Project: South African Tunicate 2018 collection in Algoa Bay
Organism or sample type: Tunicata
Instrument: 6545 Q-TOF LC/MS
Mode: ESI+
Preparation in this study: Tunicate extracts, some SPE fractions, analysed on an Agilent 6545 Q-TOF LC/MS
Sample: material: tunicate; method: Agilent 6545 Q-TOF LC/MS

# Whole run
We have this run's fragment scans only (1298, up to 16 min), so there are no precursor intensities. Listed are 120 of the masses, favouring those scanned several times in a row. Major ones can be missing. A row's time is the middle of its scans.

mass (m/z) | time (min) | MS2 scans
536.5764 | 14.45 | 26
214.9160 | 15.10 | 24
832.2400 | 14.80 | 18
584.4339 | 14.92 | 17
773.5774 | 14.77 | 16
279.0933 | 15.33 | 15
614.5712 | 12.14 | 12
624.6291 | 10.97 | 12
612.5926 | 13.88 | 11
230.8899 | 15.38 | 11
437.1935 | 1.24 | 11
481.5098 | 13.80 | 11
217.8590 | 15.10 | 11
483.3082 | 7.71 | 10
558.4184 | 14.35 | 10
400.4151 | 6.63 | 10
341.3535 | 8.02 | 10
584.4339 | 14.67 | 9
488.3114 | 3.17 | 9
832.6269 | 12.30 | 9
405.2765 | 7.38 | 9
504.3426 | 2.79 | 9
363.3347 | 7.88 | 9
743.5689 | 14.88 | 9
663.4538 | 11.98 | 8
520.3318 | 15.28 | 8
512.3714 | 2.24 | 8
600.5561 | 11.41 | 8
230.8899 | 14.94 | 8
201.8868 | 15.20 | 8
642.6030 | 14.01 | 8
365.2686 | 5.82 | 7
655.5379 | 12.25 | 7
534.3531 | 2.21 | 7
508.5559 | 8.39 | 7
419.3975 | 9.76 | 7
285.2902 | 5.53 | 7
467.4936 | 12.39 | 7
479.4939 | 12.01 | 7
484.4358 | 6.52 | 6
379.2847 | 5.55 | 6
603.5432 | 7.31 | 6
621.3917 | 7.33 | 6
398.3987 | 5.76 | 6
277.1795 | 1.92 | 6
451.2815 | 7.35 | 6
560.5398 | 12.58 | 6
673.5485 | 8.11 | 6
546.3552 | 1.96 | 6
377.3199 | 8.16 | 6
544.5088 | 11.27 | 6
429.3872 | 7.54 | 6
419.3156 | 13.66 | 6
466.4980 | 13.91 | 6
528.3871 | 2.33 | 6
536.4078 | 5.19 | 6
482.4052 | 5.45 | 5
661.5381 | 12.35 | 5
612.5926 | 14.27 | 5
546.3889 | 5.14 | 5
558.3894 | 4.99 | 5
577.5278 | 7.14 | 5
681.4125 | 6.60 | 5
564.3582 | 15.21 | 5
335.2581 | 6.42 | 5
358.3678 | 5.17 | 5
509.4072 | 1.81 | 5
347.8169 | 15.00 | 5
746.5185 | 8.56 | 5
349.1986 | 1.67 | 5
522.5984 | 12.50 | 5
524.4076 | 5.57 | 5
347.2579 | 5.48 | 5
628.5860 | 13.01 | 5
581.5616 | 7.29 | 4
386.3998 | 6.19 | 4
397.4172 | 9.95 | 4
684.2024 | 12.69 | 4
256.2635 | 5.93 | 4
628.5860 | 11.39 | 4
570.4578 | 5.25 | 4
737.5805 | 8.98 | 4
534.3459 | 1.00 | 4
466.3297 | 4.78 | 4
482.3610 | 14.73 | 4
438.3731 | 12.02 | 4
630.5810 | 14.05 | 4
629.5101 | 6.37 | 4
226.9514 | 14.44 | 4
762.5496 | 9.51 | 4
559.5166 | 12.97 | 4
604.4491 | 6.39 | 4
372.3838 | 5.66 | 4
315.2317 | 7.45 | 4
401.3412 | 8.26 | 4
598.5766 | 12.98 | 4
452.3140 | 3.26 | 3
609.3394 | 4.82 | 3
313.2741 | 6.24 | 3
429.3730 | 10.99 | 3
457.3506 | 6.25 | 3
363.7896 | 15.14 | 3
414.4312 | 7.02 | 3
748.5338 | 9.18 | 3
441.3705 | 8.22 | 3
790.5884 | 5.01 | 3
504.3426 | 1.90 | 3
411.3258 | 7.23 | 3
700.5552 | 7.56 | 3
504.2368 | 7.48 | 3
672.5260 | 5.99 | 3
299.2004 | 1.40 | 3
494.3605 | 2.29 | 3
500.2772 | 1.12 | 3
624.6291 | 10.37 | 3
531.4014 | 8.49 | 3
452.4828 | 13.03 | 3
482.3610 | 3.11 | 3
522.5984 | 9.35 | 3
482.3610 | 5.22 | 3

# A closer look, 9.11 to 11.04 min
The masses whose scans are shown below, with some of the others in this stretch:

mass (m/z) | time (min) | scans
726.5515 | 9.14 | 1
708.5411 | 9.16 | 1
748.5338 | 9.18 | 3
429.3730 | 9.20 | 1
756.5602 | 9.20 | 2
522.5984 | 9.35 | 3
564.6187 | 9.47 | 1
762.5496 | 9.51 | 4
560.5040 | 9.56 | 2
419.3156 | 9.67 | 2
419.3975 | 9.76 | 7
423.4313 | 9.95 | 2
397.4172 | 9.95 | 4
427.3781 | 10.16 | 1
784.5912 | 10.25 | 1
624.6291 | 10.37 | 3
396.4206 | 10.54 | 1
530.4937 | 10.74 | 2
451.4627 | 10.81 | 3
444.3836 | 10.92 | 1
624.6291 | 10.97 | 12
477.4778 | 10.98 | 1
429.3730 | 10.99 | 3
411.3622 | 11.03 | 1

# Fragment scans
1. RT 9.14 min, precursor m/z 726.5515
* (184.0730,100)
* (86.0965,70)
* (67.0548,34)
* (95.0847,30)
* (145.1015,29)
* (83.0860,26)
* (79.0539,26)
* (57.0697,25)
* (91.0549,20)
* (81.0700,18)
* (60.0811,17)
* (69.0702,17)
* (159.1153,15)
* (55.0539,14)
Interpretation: Fragments with one fitting formula: 145.1015 C11H13+, 95.0847 C7H11+, 91.0549 C7H7+, 86.0965 C5H12N+, 83.0860 C6H11+, 81.0700 C6H9+, 79.0539 C6H7+, 69.0702 C5H9+, 67.0548 C5H7+, 60.0811 C3H10N+, 57.0697 C4H9+, 55.0539 C4H7+. Commonly read as 91.0549 (benzyl or tropylium), though other structures fit.

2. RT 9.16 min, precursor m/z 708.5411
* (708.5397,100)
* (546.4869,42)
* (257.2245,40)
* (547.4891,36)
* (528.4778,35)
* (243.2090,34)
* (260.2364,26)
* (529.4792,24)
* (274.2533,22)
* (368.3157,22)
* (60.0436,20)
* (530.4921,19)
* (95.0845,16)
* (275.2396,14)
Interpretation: C41H74NO8+; most likely C41H75NO9 as [M+H-H2O]+. No structure assigned. Estimated probability 0.81.
Assigned peaks: 708.5397 precursor; 547.4891 C39H63O+; 546.4869 C35H64NO3+; 530.4921 C35H64NO2+; 529.4792 C39H61+; 528.4778 C35H62NO2+; 368.3157 C22H42NO3+; 274.2533 C19H32N+; 260.2364 C18H30N+; 95.0845 C7H11+; 60.0436 C2H6NO+

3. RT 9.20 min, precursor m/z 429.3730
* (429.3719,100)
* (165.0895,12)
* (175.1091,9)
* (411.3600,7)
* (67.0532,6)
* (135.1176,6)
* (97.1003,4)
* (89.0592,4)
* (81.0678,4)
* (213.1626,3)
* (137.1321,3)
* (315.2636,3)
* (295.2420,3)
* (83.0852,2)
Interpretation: Ion formula probably C29H49O2+.

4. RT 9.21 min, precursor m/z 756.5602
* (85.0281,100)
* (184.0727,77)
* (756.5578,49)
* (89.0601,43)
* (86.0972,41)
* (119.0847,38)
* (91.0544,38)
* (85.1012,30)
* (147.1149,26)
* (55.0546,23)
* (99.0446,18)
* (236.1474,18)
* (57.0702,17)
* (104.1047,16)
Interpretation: Fragments with one fitting formula: 119.0847 C9H11+, 99.0446 C5H7O2+, 91.0544 C7H7+, 89.0601 C4H9O2+, 86.0972 C5H12N+, 85.1012 C6H13+, 85.0281 C4H5O2+, 57.0702 C4H9+, 55.0546 C4H7+. Commonly read as 91.0544 (benzyl or tropylium), 89.0601 (polyethylene glycol unit), though other structures fit.

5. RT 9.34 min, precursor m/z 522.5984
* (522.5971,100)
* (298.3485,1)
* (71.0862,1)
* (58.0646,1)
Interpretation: Ion formula probably C36H76N+. Estimated probability 0.90. Likely class: Organonitrogen compounds.
Assigned peaks: 522.5971 precursor; 71.0862 C5H11+; 58.0646 C3H8N+
Candidates, with the chance of each: hexadecyl-dimethyl-octadecylazanium, CCCCCCCCCCCCCCCCCC[N+](C)(C)CCCCCCCCCCCCCCCC as [M]+: 15%; N,N-Didodecyl-1-dodecanamine, CCCCCCCCCCCCN(CCCCCCCCCCCC)CCCCCCCCCCCC as [M+H]+: 6%; N-butyl-14-methyl-N-(14-methylpentadecyl)pentadecan-1-amine, CCCCN(CCCCCCCCCCCCCC(C)C)CCCCCCCCCCCCCC(C)C as [M+H]+: 6%; not listed: 73%

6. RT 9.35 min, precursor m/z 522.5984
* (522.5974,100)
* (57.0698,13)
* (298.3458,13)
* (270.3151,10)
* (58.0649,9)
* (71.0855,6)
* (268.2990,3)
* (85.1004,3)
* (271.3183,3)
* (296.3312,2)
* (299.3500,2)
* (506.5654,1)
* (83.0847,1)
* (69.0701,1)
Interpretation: The ion is C36H76N+. Estimated probability 1.00. Likely class: Organonitrogen compounds.
Assigned peaks: 522.5974 precursor; 506.5654 C35H72N+ (CH4 lost); 298.3458 C20H44N+; 296.3312 C20H42N+; 270.3151 C18H40N+; 268.2990 C18H38N+; 85.1004 C6H13+; 83.0847 C6H11+; 71.0855 C5H11+; 69.0701 C5H9+; 58.0649 C3H8N+; 57.0698 C4H9+

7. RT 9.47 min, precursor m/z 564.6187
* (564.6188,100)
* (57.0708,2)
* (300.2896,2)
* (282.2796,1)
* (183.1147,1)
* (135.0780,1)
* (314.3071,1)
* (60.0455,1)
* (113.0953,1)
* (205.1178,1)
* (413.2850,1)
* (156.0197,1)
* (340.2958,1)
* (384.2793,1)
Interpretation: Ion formula probably C37H78N3+. This scan alone may not settle the call.

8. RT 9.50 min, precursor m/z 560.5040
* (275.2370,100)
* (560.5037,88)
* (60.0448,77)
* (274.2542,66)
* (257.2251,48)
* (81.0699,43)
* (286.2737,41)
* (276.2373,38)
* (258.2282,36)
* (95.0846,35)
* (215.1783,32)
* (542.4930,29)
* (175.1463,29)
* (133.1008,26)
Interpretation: Ion formula probably C36H66NO3+. Estimated probability 0.88.
Assigned peaks: 560.5037 precursor; 542.4930 C36H64NO2+ (H2O lost); 286.2737 C17H36NO2+; 275.2370 C19H31O+; 274.2542 C19H32N+; 257.2251 C19H29+; 215.1783 C16H23+; 133.1008 C10H13+; 95.0846 C7H11+; 81.0699 C6H9+; 60.0448 C2H6NO+

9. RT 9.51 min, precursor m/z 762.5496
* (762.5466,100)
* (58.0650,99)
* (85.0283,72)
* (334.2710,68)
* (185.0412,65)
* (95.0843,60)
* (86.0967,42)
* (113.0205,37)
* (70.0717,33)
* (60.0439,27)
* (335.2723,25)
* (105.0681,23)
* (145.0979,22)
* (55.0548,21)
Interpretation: Fragments with one fitting formula: 86.0967 C5H12N+, 85.0283 C4H5O2+, 60.0439 C2H6NO+, 58.0650 C3H8N+, 55.0548 C4H7+. Commonly read as 86.0967 (leucine or isoleucine immonium), though other structures fit.

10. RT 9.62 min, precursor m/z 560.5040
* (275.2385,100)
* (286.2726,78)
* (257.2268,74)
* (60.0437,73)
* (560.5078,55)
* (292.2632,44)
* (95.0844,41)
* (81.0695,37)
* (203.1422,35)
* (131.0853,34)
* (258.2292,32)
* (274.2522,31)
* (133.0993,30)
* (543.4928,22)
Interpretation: Fragments with one fitting formula: 131.0853 C10H11+, 81.0695 C6H9+, 60.0437 C2H6NO+.

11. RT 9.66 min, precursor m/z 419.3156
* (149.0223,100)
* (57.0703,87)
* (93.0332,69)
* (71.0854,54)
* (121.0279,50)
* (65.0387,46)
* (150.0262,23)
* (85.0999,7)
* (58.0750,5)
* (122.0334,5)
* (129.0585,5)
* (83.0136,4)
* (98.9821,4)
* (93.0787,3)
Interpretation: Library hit: Diisononyl phthalate; C26H42O4; [M+H]+; c1(C(=O)OCCCCCCC(C)C)ccccc1C(=O)OCCCCCCC(C)C. Regioisomers cannot be ruled out by MS2.
Assigned peaks: 149.0223 C8H5O3+; 121.0279 C7H5O2+; 93.0332 C6H5O+; 71.0854 C5H11+; 65.0387 C5H5+; 57.0703 C4H9+

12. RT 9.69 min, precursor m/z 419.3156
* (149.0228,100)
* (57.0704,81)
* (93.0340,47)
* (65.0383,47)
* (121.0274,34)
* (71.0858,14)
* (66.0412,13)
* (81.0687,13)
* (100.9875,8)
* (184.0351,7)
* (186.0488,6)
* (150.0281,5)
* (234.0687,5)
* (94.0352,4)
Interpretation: Level 2: Diisononyl phthalate | C26H42O4 | [M+H]+ | CC(C)CCCCCCOC(=O)c1ccccc1C(=O)OCCCCCCC(C)C Regioisomers cannot be ruled out by MS2.
Assigned peaks: 149.0228 C8H5O3+; 121.0274 C7H5O2+; 93.0340 C6H5O+; 71.0858 C5H11+; 65.0383 C5H5+; 57.0704 C4H9+

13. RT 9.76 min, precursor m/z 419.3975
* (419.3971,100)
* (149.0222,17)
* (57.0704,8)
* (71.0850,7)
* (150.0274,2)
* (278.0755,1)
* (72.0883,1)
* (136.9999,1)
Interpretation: Fragments with one fitting formula: 71.0850 C5H11+, 57.0704 C4H9+.

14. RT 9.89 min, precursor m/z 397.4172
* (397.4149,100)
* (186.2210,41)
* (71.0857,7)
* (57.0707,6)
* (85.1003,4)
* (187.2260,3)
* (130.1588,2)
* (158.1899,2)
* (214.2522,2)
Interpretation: C25H53N2O+; most likely C25H52N2O as [M+H]+. No structure assigned. Estimated probability 0.92. Likely class: Organic carbonic acids and derivatives.
Assigned peaks: 397.4149 precursor; 214.2522 C14H32N+; 186.2210 C12H28N+; 158.1899 C10H24N+; 130.1588 C8H20N+; 85.1003 C6H13+; 71.0857 C5H11+; 57.0707 C4H9+
Candidates for C25H52N2O [M+H]+, with the chance of each: 1,3-didodecylurea, CCCCCCCCCCCCNC(=O)NCCCCCCCCCCCC: 45%; not listed: 55%

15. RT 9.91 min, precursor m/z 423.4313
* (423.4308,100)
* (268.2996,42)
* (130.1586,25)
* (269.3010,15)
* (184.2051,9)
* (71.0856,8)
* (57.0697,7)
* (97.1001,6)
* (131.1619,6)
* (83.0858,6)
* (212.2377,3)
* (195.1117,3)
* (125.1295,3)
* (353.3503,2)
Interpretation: C27H55N2O+; most likely C27H54N2O as [M+H]+. No structure assigned. Estimated probability 0.94.
Assigned peaks: 423.4308 precursor; 268.2996 C18H38N+; 212.2377 C14H30N+; 184.2051 C12H26N+; 130.1586 C8H20N+; 83.0858 C6H11+; 71.0856 C5H11+; 57.0697 C4H9+
Candidates for C27H54N2O [M+H]+, with the chance of each: CCCCCCCCC=CCCCCCCCCNC(=O)NCCCCCCCC (in silico): 22%; not listed: 78%

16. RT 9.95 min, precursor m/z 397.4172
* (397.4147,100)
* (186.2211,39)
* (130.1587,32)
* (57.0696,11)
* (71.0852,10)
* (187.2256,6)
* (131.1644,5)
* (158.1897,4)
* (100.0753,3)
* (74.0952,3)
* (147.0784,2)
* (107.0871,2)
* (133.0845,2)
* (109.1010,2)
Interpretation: C25H53N2O+; most likely C25H52N2O as [M+H]+. No structure assigned. Estimated probability 0.95.
Assigned peaks: 397.4147 precursor; 186.2211 C12H28N+; 158.1897 C10H24N+; 130.1587 C8H20N+; 109.1010 C8H13+; 100.0753 C5H10NO+; 71.0852 C5H11+; 57.0696 C4H9+

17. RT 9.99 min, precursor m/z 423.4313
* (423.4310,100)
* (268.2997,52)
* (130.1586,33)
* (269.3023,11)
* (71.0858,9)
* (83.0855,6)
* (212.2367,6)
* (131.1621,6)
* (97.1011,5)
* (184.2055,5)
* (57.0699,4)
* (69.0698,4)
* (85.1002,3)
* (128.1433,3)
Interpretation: C27H55N2O+; most likely C27H54N2O as [M+H]+. No structure assigned. Estimated probability 0.95.
Assigned peaks: 423.4310 precursor; 268.2997 C18H38N+; 212.2367 C14H30N+; 184.2055 C12H26N+; 130.1586 C8H20N+; 128.1433 C8H18N+; 97.1011 C7H13+; 85.1002 C6H13+; 83.0855 C6H11+; 71.0858 C5H11+; 69.0698 C5H9+; 57.0699 C4H9+
Candidates for C27H54N2O [M+H]+, with the chance of each: CCCCCCCCC=CCCCCCCCCNC(=O)NCCCCCCCC (in silico): 22%; not listed: 78%

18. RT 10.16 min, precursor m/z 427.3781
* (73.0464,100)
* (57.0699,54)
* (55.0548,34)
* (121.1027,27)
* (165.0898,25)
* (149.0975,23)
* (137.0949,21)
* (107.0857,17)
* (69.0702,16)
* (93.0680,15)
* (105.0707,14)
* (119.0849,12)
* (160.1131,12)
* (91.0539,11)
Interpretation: Ion formula probably C26H51O4+. This scan alone may not settle the call.

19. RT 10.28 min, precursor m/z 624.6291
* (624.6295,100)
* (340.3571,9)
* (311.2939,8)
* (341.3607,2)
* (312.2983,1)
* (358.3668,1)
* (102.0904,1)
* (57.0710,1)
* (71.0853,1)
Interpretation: [M+H]+ of C40H81NO3; probably 2-[2-hydroxyethyl(octadecyl)amino]ethyl octadecanoate, CCCCCCCCCCCCCCCCCCN(CCO)CCOC(=O)CCCCCCCCCCCCCCCCC or a near isomer. Estimated probability 0.71. Likely class: Fatty Acyls.
Assigned peaks: 624.6295 precursor; 358.3668 C22H48NO2+; 340.3571 C22H46NO+; 311.2939 C20H39O2+; 102.0904 C5H12NO+; 71.0853 C5H11+

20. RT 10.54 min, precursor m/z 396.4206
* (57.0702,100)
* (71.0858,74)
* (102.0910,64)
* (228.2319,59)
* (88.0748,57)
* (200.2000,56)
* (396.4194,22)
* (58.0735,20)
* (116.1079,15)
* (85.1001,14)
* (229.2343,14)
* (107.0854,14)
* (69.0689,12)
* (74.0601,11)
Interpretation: C26H54NO+; most likely C26H53NO as [M+H]+. No structure assigned. Estimated probability 0.85. Likely class: Fatty Acyls. This scan alone may not settle the call.
Assigned peaks: 396.4194 precursor; 228.2319 C14H30NO+; 200.2000 C12H26NO+; 116.1079 C6H14NO+; 107.0854 C8H11+; 102.0910 C5H12NO+; 88.0748 C4H10NO+; 74.0601 C3H8NO+; 71.0858 C5H11+; 69.0689 C5H9+; 57.0702 C4H9+
Candidates for C26H53NO [M+H]+, with the chance of each: Hexacosanamide, CCCCCCCCCCCCCCCCCCCCCCCCCC(N)=O: 29%; not listed: 71%

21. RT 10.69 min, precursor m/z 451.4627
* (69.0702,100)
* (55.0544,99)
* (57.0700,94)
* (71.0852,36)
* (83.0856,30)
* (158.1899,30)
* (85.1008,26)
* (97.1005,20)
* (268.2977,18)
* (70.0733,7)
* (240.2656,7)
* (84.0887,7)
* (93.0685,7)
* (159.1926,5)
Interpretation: C29H59N2O+; most likely C29H58N2O as [M+H]+. No structure assigned. Estimated probability 0.97.
Assigned peaks: 158.1899 C10H24N+; 97.1005 C7H13+; 85.1008 C6H13+; 83.0856 C6H11+; 71.0852 C5H11+; 69.0702 C5H9+; 57.0700 C4H9+; 55.0544 C4H7+
Candidates for C29H58N2O [M+H]+, with the chance of each: CCCCCCCCC=CCCCCCCCCNC(=O)NCCCCCCCCCC (in silico): 20%; not listed: 80%

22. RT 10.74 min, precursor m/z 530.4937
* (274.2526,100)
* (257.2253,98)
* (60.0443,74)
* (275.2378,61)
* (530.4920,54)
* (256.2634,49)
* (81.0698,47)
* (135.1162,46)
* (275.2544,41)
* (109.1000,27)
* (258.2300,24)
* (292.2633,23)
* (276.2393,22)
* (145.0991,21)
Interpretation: Ion formula probably C35H64NO2+. This scan alone may not settle the call. Estimated probability 0.86.
Assigned peaks: 530.4920 precursor; 292.2633 C19H34NO+; 275.2378 C19H31O+; 274.2526 C19H32N+; 257.2253 C19H29+; 256.2634 C16H34NO+; 135.1162 C10H15+; 81.0698 C6H9+; 60.0443 C2H6NO+

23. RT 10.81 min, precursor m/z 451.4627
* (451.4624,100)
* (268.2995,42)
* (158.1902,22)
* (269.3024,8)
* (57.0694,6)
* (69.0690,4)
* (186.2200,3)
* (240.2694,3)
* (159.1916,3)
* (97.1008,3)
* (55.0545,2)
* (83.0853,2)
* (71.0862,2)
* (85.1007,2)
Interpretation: C29H59N2O+; most likely C29H58N2O as [M+H]+. No structure assigned. Estimated probability 0.91.
Assigned peaks: 451.4624 precursor; 268.2995 C18H38N+; 240.2694 C16H34N+; 158.1902 C10H24N+; 97.1008 C7H13+; 85.1007 C6H13+; 83.0853 C6H11+; 71.0862 C5H11+; 69.0690 C5H9+; 57.0694 C4H9+; 55.0545 C4H7+
Candidates for C29H58N2O [M+H]+, with the chance of each: CCCCCCCCC=CCCCCCCCCNC(=O)NCCCCCCCCCC (in silico): 22%; not listed: 78%

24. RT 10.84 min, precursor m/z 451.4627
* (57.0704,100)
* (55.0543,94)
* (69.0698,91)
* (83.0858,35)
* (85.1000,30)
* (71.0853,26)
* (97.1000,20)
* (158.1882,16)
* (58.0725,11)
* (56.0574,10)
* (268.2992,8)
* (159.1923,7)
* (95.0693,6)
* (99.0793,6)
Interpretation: C29H59N2O+; most likely C29H58N2O as [M+H]+. No structure assigned. Estimated probability 0.97.
Assigned peaks: 268.2992 C18H38N+; 83.0858 C6H11+; 71.0853 C5H11+; 69.0698 C5H9+; 57.0704 C4H9+; 55.0543 C4H7+
Candidates for C29H58N2O [M+H]+, with the chance of each: CCCCCCCCC=CCCCCCCCCNC(=O)NCCCCCCCCCC (in silico): 20%; not listed: 80%

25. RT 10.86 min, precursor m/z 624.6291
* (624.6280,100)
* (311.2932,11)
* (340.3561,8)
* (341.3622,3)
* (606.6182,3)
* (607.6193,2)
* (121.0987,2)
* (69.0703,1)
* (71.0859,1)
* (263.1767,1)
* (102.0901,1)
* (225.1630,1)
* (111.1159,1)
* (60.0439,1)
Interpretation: The ion is C40H82NO3+. Estimated probability 0.96.
Assigned peaks: 624.6280 precursor; 606.6182 C40H80NO2+ (H2O lost); 340.3561 C22H46NO+; 311.2932 C20H39O2+; 111.1159 C8H15+; 71.0859 C5H11+; 69.0703 C5H9+; 60.0439 C2H6NO+

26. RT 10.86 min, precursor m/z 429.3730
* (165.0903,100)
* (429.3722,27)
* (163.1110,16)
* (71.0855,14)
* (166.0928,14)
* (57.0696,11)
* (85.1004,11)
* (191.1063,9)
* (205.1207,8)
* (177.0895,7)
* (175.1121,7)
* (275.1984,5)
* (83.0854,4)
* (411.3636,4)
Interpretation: The ion is C29H49O2+. Estimated probability 0.99. Likely class: Prenol lipids.
Assigned peaks: 429.3722 precursor; 411.3636 C29H47O+ (H2O lost); 191.1063 C12H15O2+; 175.1121 C12H15O+; 165.0903 C10H13O2+; 163.1110 C11H15O+; 85.1004 C6H13+; 83.0854 C6H11+; 71.0855 C5H11+; 57.0696 C4H9+

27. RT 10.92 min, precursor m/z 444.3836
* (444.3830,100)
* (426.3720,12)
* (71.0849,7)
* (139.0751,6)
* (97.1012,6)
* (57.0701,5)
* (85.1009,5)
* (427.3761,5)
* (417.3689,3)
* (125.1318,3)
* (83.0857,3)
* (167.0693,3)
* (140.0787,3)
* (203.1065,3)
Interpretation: The ion is C29H50NO2+. Estimated probability 0.91.
Assigned peaks: 444.3830 precursor; 426.3720 C29H48NO+ (H2O lost); 203.1065 C13H15O2+; 139.0751 C8H11O2+; 125.1318 C9H17+; 97.1012 C7H13+; 85.1009 C6H13+; 83.0857 C6H11+; 71.0849 C5H11+; 57.0701 C4H9+

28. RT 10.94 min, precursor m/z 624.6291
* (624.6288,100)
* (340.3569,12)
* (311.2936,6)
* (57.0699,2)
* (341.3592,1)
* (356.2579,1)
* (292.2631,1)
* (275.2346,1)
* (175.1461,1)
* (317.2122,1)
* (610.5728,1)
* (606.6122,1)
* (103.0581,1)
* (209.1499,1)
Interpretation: The ion is C40H82NO3+. Estimated probability 0.95.
Assigned peaks: 624.6288 precursor; 340.3569 C22H46NO+; 311.2936 C20H39O2+; 292.2631 C19H34NO+; 57.0699 C4H9+
Candidates for C40H81NO3 [M+H]+, with the chance of each: 2-[2-hydroxyethyl(octadecyl)amino]ethyl octadecanoate, CCCCCCCCCCCCCCCCCCN(CCO)CCOC(=O)CCCCCCCCCCCCCCCCC: 14%; 2-(1-hydroxyicosan-3-ylamino)ethyl octadecanoate, CCCCCCCCCCCCCCCCCC(=O)OCCNC(CCO)CCCCCCCCCCCCCCCCC: 4%; not listed: 82%

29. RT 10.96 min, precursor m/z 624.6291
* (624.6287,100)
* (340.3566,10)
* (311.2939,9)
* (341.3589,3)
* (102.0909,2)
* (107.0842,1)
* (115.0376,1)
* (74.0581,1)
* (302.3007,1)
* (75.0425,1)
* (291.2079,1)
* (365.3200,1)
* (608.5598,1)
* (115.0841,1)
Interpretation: The ion is C40H82NO3+. Estimated probability 0.92.
Assigned peaks: 624.6287 precursor; 340.3566 C22H46NO+; 311.2939 C20H39O2+; 102.0909 C5H12NO+
Candidates for C40H81NO3 [M+H]+, with the chance of each: 2-[2-hydroxyethyl(octadecyl)amino]ethyl octadecanoate, CCCCCCCCCCCCCCCCCCN(CCO)CCOC(=O)CCCCCCCCCCCCCCCCC: 20%; not listed: 80%

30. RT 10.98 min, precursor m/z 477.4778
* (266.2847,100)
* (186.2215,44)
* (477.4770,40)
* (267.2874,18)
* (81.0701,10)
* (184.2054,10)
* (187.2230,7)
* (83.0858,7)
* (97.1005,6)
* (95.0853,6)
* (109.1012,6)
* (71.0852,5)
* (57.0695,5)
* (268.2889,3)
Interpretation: C31H61N2O+; most likely C31H60N2O as [M+H]+. No structure assigned. Estimated probability 0.88.
Assigned peaks: 477.4770 precursor; 266.2847 C18H36N+; 186.2215 C12H28N+; 184.2054 C12H26N+; 109.1012 C8H13+; 97.1005 C7H13+; 95.0853 C7H11+; 83.0858 C6H11+; 81.0701 C6H9+; 71.0852 C5H11+; 57.0695 C4H9+
Candidates for C31H60N2O [M+H]+, with the chance of each: CCCCCC=CCC=CCCCCCCCCNC(=O)NCCCCCCCCCCCC (in silico): 19%; not listed: 81%

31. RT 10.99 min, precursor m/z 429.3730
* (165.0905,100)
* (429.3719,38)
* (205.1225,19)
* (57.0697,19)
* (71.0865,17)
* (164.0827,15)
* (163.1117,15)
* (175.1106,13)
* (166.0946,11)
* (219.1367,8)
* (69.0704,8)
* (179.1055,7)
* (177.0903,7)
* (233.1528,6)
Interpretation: The ion is C29H49O2+. Estimated probability 0.99.
Assigned peaks: 429.3719 precursor; 233.1528 C15H21O2+; 219.1367 C14H19O2+; 205.1225 C13H17O2+; 177.0903 C11H13O2+; 175.1106 C12H15O+; 165.0905 C10H13O2+; 164.0827 C10H12O2+•; 163.1117 C11H15O+; 71.0865 C5H11+; 69.0704 C5H9+; 57.0697 C4H9+
Candidates, with the chance of each: Cc1c(C)c2c(c(C)c1O)C=CC(C)(CCCC(C)CCCC(C)CCCC(C)C)O2 as [M+H]+: 12%; Tocopherylquinone, CC1=C(C)C(=O)C(CCC(C)(O)CCCC(C)CCCC(C)CCCC(C)C)=C(C)C1=O as [M+H-H2O]+: 9%; Cc1c(C)c2c(c(C)c1O)CCC(C)(CCCC(C)CCCC(C)CCCC(C)(C)O)O2 as [M+H-H2O]+: 4%; 13-hydroxy-alpha-tocopherol, Cc1c(C)c2c(c(C)c1O)CCC(C)(CCCC(C)CCCC(C)CCCC(C)CO)O2 as [M+H-H2O]+: 3%; not listed: 72%

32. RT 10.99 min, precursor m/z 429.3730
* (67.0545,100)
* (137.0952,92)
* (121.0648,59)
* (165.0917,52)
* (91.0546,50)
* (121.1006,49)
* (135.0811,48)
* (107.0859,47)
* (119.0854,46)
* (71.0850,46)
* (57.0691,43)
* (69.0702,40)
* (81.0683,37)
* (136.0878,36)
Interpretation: The ion is C29H49O2+. This scan alone may not settle the call. Estimated probability 0.96.
Assigned peaks: 165.0917 C10H13O2+; 137.0952 C9H13O+; 136.0878 C9H12O+•; 135.0811 C9H11O+; 121.1006 C9H13+; 121.0648 C8H9O+; 119.0854 C9H11+; 107.0859 C8H11+; 91.0546 C7H7+; 71.0850 C5H11+; 69.0702 C5H9+; 67.0545 C5H7+; 57.0691 C4H9+

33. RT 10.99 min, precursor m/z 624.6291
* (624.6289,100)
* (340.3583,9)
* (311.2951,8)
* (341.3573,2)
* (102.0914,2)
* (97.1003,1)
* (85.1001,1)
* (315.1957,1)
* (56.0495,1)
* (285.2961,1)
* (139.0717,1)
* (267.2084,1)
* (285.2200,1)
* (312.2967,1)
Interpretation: The ion is C40H82NO3+. Estimated probability 0.96.
Assigned peaks: 624.6289 precursor; 340.3583 C22H46NO+; 311.2951 C20H39O2+; 102.0914 C5H12NO+; 97.1003 C7H13+; 85.1001 C6H13+; 56.0495 C3H6N+
Candidates for C40H81NO3 [M+H]+, with the chance of each: 2-[2-hydroxyethyl(octadecyl)amino]ethyl octadecanoate, CCCCCCCCCCCCCCCCCCN(CCO)CCOC(=O)CCCCCCCCCCCCCCCCC: 19%; not listed: 81%

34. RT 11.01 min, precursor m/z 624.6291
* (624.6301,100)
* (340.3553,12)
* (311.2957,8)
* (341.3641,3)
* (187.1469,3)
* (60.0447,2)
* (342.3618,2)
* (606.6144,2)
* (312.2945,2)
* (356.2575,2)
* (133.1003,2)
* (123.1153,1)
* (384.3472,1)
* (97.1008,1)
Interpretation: The ion is C40H82NO3+. Estimated probability 0.90.
Assigned peaks: 624.6301 precursor; 384.3472 C23H46NO3+; 340.3553 C22H46NO+; 311.2957 C20H39O2+; 187.1469 C14H19+; 133.1003 C10H13+; 97.1008 C7H13+; 60.0447 C2H6NO+
Candidates for C40H81NO3 [M+H]+, with the chance of each: 2-[2-hydroxyethyl(octadecyl)amino]ethyl octadecanoate, CCCCCCCCCCCCCCCCCCN(CCO)CCOC(=O)CCCCCCCCCCCCCCCCC: 13%; 2-(1-hydroxyicosan-3-ylamino)ethyl octadecanoate, CCCCCCCCCCCCCCCCCC(=O)OCCNC(CCO)CCCCCCCCCCCCCCCCC: 3%; not listed: 84%

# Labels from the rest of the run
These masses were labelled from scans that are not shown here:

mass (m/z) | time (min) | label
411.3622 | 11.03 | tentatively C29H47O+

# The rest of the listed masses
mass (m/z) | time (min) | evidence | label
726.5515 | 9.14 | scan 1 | unknown
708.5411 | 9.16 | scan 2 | probably C41H75NO9 [M+H-H2O]+
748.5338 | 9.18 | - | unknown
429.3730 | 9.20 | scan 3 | tentatively C29H49O2+
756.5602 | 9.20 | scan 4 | unknown
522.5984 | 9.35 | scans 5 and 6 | tentatively C36H76N+
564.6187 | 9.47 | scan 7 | tentatively C37H78N3+
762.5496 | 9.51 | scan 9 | unknown
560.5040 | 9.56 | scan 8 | tentatively C36H66NO3+
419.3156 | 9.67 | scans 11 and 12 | putatively Diisononyl phthalate or an isomer, C26H42O4 [M+H]+, usually a lab contaminant
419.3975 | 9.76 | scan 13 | unknown
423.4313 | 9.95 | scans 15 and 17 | probably C27H54N2O [M+H]+
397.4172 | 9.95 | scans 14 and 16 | probably C25H52N2O [M+H]+
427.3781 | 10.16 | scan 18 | tentatively C26H51O4+
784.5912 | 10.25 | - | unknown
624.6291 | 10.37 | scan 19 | likely 2-[2-hydroxyethyl(octadecyl)amino]ethyl octadecanoate or an isomer, C40H81NO3 [M+H]+, usually a lab contaminant
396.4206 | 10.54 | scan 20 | probably C26H53NO [M+H]+
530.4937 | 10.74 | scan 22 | tentatively C35H64NO2+
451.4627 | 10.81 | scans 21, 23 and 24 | probably C29H58N2O [M+H]+
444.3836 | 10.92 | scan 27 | C29H50NO2+
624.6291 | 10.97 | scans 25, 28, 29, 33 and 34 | C40H82NO3+
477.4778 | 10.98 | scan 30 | probably C31H60N2O [M+H]+
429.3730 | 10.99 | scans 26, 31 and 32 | C29H49O2+